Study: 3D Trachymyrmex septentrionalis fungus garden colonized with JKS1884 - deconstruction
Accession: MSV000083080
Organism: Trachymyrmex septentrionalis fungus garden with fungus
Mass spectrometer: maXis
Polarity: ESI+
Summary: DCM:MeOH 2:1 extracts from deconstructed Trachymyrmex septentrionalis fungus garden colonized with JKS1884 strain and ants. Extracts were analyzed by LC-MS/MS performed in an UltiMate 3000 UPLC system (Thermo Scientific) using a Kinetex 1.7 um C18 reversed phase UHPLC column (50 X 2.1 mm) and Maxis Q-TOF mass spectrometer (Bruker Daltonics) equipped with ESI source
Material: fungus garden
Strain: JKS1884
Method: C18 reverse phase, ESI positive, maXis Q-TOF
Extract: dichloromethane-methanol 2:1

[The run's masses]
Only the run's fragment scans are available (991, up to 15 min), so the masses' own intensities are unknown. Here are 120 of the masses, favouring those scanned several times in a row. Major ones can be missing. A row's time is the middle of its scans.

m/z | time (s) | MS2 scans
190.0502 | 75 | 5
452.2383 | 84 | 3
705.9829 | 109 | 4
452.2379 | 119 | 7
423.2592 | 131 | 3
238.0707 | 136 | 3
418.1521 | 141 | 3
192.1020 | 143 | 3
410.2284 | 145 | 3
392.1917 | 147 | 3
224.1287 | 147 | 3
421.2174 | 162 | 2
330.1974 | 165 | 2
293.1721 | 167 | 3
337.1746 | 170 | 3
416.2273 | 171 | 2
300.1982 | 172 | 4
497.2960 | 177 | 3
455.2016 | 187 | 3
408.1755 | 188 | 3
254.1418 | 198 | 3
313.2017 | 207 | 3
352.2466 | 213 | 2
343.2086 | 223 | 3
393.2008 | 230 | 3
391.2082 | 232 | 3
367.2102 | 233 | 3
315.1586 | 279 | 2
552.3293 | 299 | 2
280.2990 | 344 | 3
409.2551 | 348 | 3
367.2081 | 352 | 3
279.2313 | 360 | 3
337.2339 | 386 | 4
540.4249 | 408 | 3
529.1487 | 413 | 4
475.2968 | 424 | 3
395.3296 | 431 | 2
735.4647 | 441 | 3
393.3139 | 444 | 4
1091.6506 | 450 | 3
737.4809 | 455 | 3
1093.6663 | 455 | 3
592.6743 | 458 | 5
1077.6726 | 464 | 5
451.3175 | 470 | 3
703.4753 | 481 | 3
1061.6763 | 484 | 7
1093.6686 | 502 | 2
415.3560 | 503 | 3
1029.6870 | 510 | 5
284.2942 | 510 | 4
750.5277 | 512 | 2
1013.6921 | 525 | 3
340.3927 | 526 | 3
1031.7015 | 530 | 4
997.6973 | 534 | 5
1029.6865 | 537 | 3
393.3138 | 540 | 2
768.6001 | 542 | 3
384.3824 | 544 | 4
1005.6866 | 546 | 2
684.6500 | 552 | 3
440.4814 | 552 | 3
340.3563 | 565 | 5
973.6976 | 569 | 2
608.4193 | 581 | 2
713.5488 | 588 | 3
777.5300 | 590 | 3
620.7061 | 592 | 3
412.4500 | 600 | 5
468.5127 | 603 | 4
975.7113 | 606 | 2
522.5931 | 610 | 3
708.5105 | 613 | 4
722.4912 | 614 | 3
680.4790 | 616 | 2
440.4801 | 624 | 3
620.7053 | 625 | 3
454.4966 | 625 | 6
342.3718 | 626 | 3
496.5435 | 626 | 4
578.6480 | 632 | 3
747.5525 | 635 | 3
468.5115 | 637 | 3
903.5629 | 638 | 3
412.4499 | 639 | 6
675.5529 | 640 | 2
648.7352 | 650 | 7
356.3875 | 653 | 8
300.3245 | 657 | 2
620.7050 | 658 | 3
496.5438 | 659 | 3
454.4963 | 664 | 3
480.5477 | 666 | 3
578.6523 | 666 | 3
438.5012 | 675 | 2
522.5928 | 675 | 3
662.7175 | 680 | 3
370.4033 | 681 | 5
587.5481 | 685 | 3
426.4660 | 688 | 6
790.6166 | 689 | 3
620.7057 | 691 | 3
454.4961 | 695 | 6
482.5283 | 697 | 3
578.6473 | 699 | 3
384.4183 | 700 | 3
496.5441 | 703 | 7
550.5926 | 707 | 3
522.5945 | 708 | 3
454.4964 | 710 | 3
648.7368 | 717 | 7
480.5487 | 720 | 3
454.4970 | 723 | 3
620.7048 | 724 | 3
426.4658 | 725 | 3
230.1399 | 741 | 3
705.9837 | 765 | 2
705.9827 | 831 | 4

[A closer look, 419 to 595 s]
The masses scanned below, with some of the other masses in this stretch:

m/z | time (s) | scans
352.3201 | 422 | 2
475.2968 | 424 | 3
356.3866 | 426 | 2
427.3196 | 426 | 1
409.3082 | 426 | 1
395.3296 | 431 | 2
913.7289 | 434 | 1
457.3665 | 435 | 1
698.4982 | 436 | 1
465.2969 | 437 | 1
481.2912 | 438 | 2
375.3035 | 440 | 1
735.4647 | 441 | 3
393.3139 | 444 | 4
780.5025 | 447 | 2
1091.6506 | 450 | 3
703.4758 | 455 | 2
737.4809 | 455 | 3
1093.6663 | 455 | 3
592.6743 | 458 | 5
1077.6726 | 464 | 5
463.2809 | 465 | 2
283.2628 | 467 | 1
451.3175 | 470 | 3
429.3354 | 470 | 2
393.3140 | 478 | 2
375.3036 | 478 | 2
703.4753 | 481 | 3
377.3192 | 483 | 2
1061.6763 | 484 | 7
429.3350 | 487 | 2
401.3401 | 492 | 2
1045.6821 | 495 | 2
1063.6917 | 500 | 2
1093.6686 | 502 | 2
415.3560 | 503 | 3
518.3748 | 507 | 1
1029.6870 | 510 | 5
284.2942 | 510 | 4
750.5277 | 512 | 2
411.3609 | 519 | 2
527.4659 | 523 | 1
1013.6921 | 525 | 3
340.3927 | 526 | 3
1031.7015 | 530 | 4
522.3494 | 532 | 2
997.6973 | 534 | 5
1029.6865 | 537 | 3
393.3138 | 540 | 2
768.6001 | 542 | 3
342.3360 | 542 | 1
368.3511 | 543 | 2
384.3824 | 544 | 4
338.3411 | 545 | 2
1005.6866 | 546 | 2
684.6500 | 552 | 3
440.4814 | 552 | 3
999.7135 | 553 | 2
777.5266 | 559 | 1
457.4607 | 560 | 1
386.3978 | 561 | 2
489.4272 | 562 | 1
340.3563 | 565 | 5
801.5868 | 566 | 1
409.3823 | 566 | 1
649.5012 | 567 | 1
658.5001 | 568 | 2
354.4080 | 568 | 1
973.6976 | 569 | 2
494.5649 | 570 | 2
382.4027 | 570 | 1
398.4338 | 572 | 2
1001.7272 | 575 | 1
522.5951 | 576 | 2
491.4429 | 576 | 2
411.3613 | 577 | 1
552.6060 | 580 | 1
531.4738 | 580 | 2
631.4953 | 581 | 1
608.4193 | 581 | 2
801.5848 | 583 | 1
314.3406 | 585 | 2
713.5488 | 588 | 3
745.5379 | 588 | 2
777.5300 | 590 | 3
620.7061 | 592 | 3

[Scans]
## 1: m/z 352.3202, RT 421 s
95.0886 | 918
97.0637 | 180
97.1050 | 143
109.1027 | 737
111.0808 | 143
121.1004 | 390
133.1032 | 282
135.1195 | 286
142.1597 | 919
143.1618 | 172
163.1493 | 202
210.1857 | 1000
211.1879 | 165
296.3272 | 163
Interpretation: Ion formula probably C22H42NO2+. This scan alone may not settle the call.

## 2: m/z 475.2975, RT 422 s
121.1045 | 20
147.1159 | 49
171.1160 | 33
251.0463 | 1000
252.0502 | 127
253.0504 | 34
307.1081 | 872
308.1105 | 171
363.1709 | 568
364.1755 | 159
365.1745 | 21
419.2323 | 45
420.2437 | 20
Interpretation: Ion C28H44O4P+, likely [M+H]+ of C28H43O4P; structure open. Class: Organic phosphoric acids and derivatives.
Peaks:
- 363.1709: C20H28O4P+
- 251.0463: C12H12O4P+

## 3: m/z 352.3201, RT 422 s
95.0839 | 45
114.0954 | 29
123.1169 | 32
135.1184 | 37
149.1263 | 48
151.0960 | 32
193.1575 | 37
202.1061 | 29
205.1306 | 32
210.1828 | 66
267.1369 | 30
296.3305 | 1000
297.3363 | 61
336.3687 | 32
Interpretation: Ion formula probably C22H42NO2+.
Peaks:
- 296.3305: C20H42N+

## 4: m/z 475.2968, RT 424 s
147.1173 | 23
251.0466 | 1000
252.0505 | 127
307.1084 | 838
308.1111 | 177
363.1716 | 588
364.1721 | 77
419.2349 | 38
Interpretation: Ion C28H44O4P+, likely [M+H]+ of C28H43O4P; structure open. Class: Organic phosphoric acids and derivatives.
Peaks:
- 363.1716: C20H28O4P+
- 307.1084: C16H20O4P+
- 251.0466: C12H12O4P+

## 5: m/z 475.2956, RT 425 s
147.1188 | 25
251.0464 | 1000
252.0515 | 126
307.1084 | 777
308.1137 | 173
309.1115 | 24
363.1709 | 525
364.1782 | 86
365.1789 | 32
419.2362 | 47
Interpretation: Ion C28H44O4P+, likely [M+H]+ of C28H43O4P; structure open. Class: Organic phosphoric acids and derivatives.
Peaks:
- 419.2362: C24H36O4P+
- 363.1709: C20H28O4P+
- 307.1084: C16H20O4P+
- 251.0464: C12H12O4P+

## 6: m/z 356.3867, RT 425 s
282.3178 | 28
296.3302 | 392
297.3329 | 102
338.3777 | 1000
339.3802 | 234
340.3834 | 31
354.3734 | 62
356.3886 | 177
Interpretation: Ion C23H50NO+, likely [M+H]+ of C23H49NO; structure open.
Peaks:
- 356.3886: precursor
- 338.3777: C23H48N+
- 296.3302: C20H42N+

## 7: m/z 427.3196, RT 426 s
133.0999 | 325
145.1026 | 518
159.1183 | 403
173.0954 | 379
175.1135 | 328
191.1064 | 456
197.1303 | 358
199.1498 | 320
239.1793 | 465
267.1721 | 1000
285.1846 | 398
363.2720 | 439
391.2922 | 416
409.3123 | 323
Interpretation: Ion formula C28H43O3+; adduct and structure open. This scan alone may not settle the call.

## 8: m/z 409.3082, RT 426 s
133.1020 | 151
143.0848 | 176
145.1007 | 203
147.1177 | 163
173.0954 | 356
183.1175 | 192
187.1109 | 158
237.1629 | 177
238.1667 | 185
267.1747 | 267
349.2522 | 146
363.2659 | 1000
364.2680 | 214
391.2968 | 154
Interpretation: Ion formula probably C28H41O2+.

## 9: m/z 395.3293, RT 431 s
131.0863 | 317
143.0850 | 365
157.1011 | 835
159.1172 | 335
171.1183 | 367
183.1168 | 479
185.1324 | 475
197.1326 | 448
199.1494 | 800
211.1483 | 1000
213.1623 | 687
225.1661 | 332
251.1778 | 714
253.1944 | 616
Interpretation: Ion formula C28H43O+; adduct and structure open. Class: Steroids and steroid derivatives.
Peaks:
- 253.1944: C19H25+
- 211.1483: C16H19+
- 199.1494: C15H19+
- 197.1326: C15H17+
- 185.1324: C14H17+
- 183.1168: C14H15+
- 159.1172: C12H15+
- 157.1011: C12H13+
- 143.0850: C11H11+
- 131.0863: C10H11+
Candidates, with the chance of each:
- Cerevisterol, CC(C)C(C)C=CC(C)C1CCC2C3=CC(O)C4(O)CC(O)CCC4(C)C3CCC21C as [M+H-2H2O]+, p=16%
- ergosta-5,7,22,24(28)-tetraen-3beta-ol, C=C(C=CC(C)C1CCC2C3=CC=C4CC(O)CCC4(C)C3CCC21C)C(C)C as [M+H]+, p=14%
- 2beta,3beta,12alpha-trihydroxyergosta-7,22-diene, CC(C)C(C)C=CC(C)C1CCC2C3=CCC4CC(O)C(O)CC4(C)C3CC(O)C21C as [M+H-2H2O]+, p=6%
- something else, p=64%

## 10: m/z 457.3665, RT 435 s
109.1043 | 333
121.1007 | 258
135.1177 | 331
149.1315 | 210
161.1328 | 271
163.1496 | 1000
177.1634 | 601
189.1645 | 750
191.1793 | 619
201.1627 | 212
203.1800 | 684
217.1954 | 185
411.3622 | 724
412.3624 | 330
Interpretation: Ion C30H49O3+, likely [M+H]+ of C30H48O3; structure open. Class: Prenol lipids.
Peaks:
- 411.3622: C29H47O+
- 217.1954: C16H25+
- 203.1800: C15H23+
- 191.1793: C14H23+
- 189.1645: C14H21+
- 177.1634: C13H21+
- 161.1328: C12H17+
- 135.1177: C10H15+
- 121.1007: C9H13+

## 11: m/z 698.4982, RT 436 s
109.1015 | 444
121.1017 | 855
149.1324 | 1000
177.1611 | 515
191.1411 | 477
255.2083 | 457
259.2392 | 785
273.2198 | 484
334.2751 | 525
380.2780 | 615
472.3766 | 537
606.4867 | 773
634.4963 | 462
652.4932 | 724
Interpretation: Ion formula probably C42H68NO7+.

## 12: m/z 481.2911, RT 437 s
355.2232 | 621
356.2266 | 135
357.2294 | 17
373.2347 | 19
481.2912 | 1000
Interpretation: Ion C28H42NaO5+, likely [M+Na]+ of C28H42O5; structure open. Class: Prenol lipids.
Peaks:
- 481.2912: precursor
- 355.2232: C21H32NaO3+

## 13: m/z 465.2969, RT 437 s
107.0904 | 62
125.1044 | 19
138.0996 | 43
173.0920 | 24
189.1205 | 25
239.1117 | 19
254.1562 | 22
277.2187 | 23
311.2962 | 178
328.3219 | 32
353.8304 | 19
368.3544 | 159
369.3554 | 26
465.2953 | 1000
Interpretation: By mass alone: 173.0920 C7H13N2O3+.

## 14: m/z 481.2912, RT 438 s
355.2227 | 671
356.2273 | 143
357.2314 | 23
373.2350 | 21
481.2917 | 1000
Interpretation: Ion formula probably C28H42NaO5+. This scan alone may not settle the call.

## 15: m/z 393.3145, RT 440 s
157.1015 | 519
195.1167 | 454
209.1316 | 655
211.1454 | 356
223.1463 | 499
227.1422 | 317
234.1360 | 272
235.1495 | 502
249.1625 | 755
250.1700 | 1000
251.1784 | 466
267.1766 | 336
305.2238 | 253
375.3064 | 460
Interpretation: Ion formula probably C28H41O+. Another ion of the same compound would help confirm this.

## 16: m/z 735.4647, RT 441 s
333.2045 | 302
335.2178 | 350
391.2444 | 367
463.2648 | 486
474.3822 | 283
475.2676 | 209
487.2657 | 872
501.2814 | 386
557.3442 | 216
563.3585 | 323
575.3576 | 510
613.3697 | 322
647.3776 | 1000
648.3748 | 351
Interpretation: Ion formula probably C39H68NaO11+.
Peaks:
- 647.3776: C34H56NaO10+
- 575.3576: C31H52NaO8+
- 557.3442: C31H50NaO7+
- 501.2814: C27H42NaO7+
- 487.2657: C26H40NaO7+
- 475.2676: C25H40NaO7+
- 463.2648: C24H40NaO7+
- 333.2045: C18H30NaO4+

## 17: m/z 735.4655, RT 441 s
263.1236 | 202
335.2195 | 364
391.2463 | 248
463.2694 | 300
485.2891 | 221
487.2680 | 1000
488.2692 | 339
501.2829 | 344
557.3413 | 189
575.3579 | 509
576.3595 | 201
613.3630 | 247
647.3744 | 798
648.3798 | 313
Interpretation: Ion formula probably C39H68NaO11+.
Peaks:
- 647.3744: C34H56NaO10+
- 575.3579: C31H52NaO8+
- 501.2829: C27H42NaO7+
- 487.2680: C26H40NaO7+
- 485.2891: C27H42NaO6+
- 391.2463: C21H36NaO5+
- 335.2195: C18H32NaO4+

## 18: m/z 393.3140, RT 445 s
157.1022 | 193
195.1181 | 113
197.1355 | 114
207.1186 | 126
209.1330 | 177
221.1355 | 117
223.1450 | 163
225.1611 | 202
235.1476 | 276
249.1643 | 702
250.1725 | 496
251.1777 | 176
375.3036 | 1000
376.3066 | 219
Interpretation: Ion formula probably C28H41O+.
Peaks:
- 375.3036: C28H39+
- 250.1725: C19H22+•
- 249.1643: C19H21+
- 235.1476: C18H19+
- 209.1330: C16H17+
- 195.1181: C15H15+
- 157.1022: C12H13+

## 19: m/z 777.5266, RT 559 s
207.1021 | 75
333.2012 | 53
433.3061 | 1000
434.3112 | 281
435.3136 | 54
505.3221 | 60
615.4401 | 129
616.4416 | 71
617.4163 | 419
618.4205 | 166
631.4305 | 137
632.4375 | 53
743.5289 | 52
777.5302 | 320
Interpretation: Ion formula probably C43H78KO9+. Another ion of the same compound would help confirm this.

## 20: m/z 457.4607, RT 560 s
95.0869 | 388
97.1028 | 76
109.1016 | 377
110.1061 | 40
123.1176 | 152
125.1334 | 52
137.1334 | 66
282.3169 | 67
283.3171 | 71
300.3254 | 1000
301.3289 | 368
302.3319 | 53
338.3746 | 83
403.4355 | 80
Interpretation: Ion formula C29H61O3+; adduct and structure open. This scan alone may not settle the call. Much of the strong signal is not assigned to this ion.

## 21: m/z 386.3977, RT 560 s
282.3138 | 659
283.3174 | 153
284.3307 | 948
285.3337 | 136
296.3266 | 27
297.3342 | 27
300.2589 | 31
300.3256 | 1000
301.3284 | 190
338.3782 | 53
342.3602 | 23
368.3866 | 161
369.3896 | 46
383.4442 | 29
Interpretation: Ion formula probably C24H52NO2+. Another ion of the same compound would help confirm this.
Peaks:
- 338.3782: C23H48N+
- 300.3256: C19H42NO+
- 284.3307: C19H42N+

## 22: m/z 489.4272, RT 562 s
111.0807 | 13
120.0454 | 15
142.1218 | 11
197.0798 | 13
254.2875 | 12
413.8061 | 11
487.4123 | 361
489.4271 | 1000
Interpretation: Ion formula probably C30H58NaO3+. Another ion of the same compound would help confirm this.

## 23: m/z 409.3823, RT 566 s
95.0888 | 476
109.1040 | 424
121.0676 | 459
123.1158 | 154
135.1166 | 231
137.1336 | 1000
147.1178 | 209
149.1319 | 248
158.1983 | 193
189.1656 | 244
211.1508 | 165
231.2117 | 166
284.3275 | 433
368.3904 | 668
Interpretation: Ion formula C30H49+; adduct and structure open. This scan alone may not settle the call. Much of the strong signal is not assigned to this ion.

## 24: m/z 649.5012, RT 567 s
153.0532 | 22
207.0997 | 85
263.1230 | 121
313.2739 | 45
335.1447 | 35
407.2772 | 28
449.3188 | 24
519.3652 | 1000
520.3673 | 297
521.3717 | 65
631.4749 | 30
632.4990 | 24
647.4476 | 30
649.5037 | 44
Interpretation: Ion formula probably C37H70NaO7+. This scan alone may not settle the call.
Peaks:
- 649.5037: precursor
- 519.3652: C29H52NaO6+
- 313.2739: C19H37O3+
- 207.0997: C10H16NaO3+

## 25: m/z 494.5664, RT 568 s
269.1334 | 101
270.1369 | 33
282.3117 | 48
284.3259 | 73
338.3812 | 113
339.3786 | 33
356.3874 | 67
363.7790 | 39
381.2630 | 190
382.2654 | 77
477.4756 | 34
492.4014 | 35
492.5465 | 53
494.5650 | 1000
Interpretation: Ion formula probably C34H72N+. This scan alone may not settle the call.

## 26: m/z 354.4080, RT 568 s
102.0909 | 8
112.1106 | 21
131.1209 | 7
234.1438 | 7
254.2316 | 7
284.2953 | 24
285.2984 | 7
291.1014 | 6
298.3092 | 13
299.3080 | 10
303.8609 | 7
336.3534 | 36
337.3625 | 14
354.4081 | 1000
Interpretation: Ion formula C24H52N+; adduct and structure open. This scan alone may not settle the call.

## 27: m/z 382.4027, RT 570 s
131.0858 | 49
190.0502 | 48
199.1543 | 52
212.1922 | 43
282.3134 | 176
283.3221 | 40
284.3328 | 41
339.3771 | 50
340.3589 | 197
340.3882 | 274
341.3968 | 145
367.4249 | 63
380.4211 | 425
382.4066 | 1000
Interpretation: Ion formula probably C25H52NO+. This scan alone may not settle the call.

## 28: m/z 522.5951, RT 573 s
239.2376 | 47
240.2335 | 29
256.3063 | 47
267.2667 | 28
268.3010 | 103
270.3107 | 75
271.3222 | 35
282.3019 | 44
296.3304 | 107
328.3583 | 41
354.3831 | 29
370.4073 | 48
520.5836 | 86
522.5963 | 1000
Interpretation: Ion formula probably C36H76N+.

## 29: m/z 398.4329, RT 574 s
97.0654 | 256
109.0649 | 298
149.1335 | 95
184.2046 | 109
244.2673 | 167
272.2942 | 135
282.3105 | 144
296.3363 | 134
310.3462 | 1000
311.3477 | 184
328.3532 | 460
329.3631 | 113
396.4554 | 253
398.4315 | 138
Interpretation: Ion formula probably C26H56NO+. This scan alone may not settle the call.

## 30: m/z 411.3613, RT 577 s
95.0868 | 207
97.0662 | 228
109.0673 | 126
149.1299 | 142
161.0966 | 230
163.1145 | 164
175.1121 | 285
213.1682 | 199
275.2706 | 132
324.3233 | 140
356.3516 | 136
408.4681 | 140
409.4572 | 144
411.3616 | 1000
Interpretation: Ion formula probably C29H47O+.

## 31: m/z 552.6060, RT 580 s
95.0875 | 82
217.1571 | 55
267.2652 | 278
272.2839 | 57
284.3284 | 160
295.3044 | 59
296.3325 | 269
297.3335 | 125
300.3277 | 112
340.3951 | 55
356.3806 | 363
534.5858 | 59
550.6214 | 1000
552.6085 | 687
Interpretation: Ion formula probably C37H78NO+. Much of the strong signal is not assigned to this ion.

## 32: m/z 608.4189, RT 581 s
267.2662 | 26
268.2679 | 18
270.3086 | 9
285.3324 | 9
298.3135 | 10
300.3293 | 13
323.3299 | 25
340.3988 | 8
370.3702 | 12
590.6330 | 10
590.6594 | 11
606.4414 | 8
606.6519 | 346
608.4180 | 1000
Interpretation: Ion formula probably C36H60NNaO3P+. Another ion of the same compound would help confirm this.

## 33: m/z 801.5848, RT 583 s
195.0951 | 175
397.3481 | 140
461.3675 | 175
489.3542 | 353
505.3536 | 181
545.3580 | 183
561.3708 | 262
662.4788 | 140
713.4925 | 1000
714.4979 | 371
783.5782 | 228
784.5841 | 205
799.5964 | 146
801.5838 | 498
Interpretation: Losses from the precursor: H2O to 783.5782.

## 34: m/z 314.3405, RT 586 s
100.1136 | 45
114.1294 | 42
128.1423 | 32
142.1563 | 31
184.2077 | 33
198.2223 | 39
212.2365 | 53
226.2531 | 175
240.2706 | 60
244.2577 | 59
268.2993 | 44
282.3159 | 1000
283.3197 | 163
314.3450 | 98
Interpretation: Formula candidates: C20H44NO+ 0.64. The first would be C20H43NO as [M+H]+. If C20H44NO+: assigned ions: 282.3159 C19H40N+, 268.2993 C18H38N+, 226.2531 C15H32N+, 212.2365 C14H30N+. Losses from the precursor: CH4O to 282.3159.

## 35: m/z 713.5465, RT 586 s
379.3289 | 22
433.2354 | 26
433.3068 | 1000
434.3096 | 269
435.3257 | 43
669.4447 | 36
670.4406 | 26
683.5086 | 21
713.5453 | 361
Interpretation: Ion formula probably C46H74NaO4+. Class: Steroids and steroid derivatives.
Peaks:
- 713.5453: precursor
- 433.3068: C28H42NaO2+

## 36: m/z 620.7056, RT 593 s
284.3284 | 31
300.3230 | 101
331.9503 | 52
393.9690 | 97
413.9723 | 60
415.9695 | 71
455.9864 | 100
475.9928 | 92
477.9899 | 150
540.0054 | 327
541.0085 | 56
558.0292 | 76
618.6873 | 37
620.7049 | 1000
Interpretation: Likely inorganic or metal-containing ion.

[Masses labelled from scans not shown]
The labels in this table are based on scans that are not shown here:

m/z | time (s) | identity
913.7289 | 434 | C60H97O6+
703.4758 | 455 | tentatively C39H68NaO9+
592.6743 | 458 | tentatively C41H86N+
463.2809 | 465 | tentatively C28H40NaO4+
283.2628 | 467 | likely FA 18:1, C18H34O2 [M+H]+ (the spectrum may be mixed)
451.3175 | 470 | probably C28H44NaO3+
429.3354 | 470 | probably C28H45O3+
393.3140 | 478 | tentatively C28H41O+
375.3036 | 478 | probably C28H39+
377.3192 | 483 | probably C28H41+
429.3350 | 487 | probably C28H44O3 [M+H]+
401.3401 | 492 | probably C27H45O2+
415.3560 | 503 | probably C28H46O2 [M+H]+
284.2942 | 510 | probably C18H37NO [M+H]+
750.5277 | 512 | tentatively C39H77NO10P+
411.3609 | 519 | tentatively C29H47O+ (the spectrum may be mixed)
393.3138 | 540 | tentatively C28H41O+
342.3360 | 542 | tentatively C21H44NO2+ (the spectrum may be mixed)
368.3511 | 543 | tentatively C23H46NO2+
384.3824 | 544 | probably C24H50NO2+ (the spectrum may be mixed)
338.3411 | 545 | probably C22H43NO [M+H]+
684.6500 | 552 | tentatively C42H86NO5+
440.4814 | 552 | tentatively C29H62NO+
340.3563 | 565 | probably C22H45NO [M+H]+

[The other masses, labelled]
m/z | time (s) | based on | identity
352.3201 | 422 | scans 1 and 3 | tentatively C22H42NO2+
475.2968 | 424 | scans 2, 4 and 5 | probably C28H43O4P [M+H]+
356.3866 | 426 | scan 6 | probably C23H49NO [M+H]+
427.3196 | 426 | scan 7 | probably C28H43O3+
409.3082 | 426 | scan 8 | tentatively C28H41O2+
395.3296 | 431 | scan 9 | C28H43O+
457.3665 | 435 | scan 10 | probably C30H48O3 [M+H]+
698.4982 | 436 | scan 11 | tentatively C42H68NO7+
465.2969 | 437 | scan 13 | not assigned
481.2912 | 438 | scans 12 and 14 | probably C28H42O5 [M+Na]+
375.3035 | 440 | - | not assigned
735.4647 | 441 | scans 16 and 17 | tentatively C39H68NaO11+
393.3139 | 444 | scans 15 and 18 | tentatively C28H41O+
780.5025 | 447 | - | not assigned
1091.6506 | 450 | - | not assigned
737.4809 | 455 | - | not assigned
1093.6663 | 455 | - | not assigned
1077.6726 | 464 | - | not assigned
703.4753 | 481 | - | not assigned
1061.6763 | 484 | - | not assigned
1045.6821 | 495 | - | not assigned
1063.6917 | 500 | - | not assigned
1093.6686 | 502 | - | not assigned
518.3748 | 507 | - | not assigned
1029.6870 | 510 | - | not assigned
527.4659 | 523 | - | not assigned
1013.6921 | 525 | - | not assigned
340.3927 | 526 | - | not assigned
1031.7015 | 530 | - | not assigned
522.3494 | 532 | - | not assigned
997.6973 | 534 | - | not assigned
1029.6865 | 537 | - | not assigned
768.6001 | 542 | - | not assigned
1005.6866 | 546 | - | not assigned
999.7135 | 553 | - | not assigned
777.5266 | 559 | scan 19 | tentatively C43H78KO9+
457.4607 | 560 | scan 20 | probably C29H61O3+ (the spectrum may be mixed)
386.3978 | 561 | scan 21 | tentatively C24H52NO2+
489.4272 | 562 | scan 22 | tentatively C30H58NaO3+
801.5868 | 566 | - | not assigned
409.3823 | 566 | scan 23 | probably C30H49+ (the spectrum may be mixed)
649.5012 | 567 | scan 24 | tentatively C37H70NaO7+
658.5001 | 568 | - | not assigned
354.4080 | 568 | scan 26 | probably C24H52N+
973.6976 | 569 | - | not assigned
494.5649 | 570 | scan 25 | tentatively C34H72N+
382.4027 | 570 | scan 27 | tentatively C25H52NO+
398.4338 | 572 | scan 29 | tentatively C26H56NO+
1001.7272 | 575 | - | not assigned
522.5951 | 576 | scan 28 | tentatively C36H76N+
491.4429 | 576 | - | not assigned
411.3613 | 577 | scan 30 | tentatively C29H47O+
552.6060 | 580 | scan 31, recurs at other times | tentatively C37H78NO+ (the spectrum may be mixed) (perhaps background, or a peak's tail)
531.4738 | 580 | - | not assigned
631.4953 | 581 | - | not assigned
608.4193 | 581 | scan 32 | tentatively C36H60NNaO3P+
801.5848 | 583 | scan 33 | not assigned
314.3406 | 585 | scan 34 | not assigned
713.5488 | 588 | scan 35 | tentatively C46H74NaO4+
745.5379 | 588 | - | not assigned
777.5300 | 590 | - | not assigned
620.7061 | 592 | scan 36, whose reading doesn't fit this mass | not assigned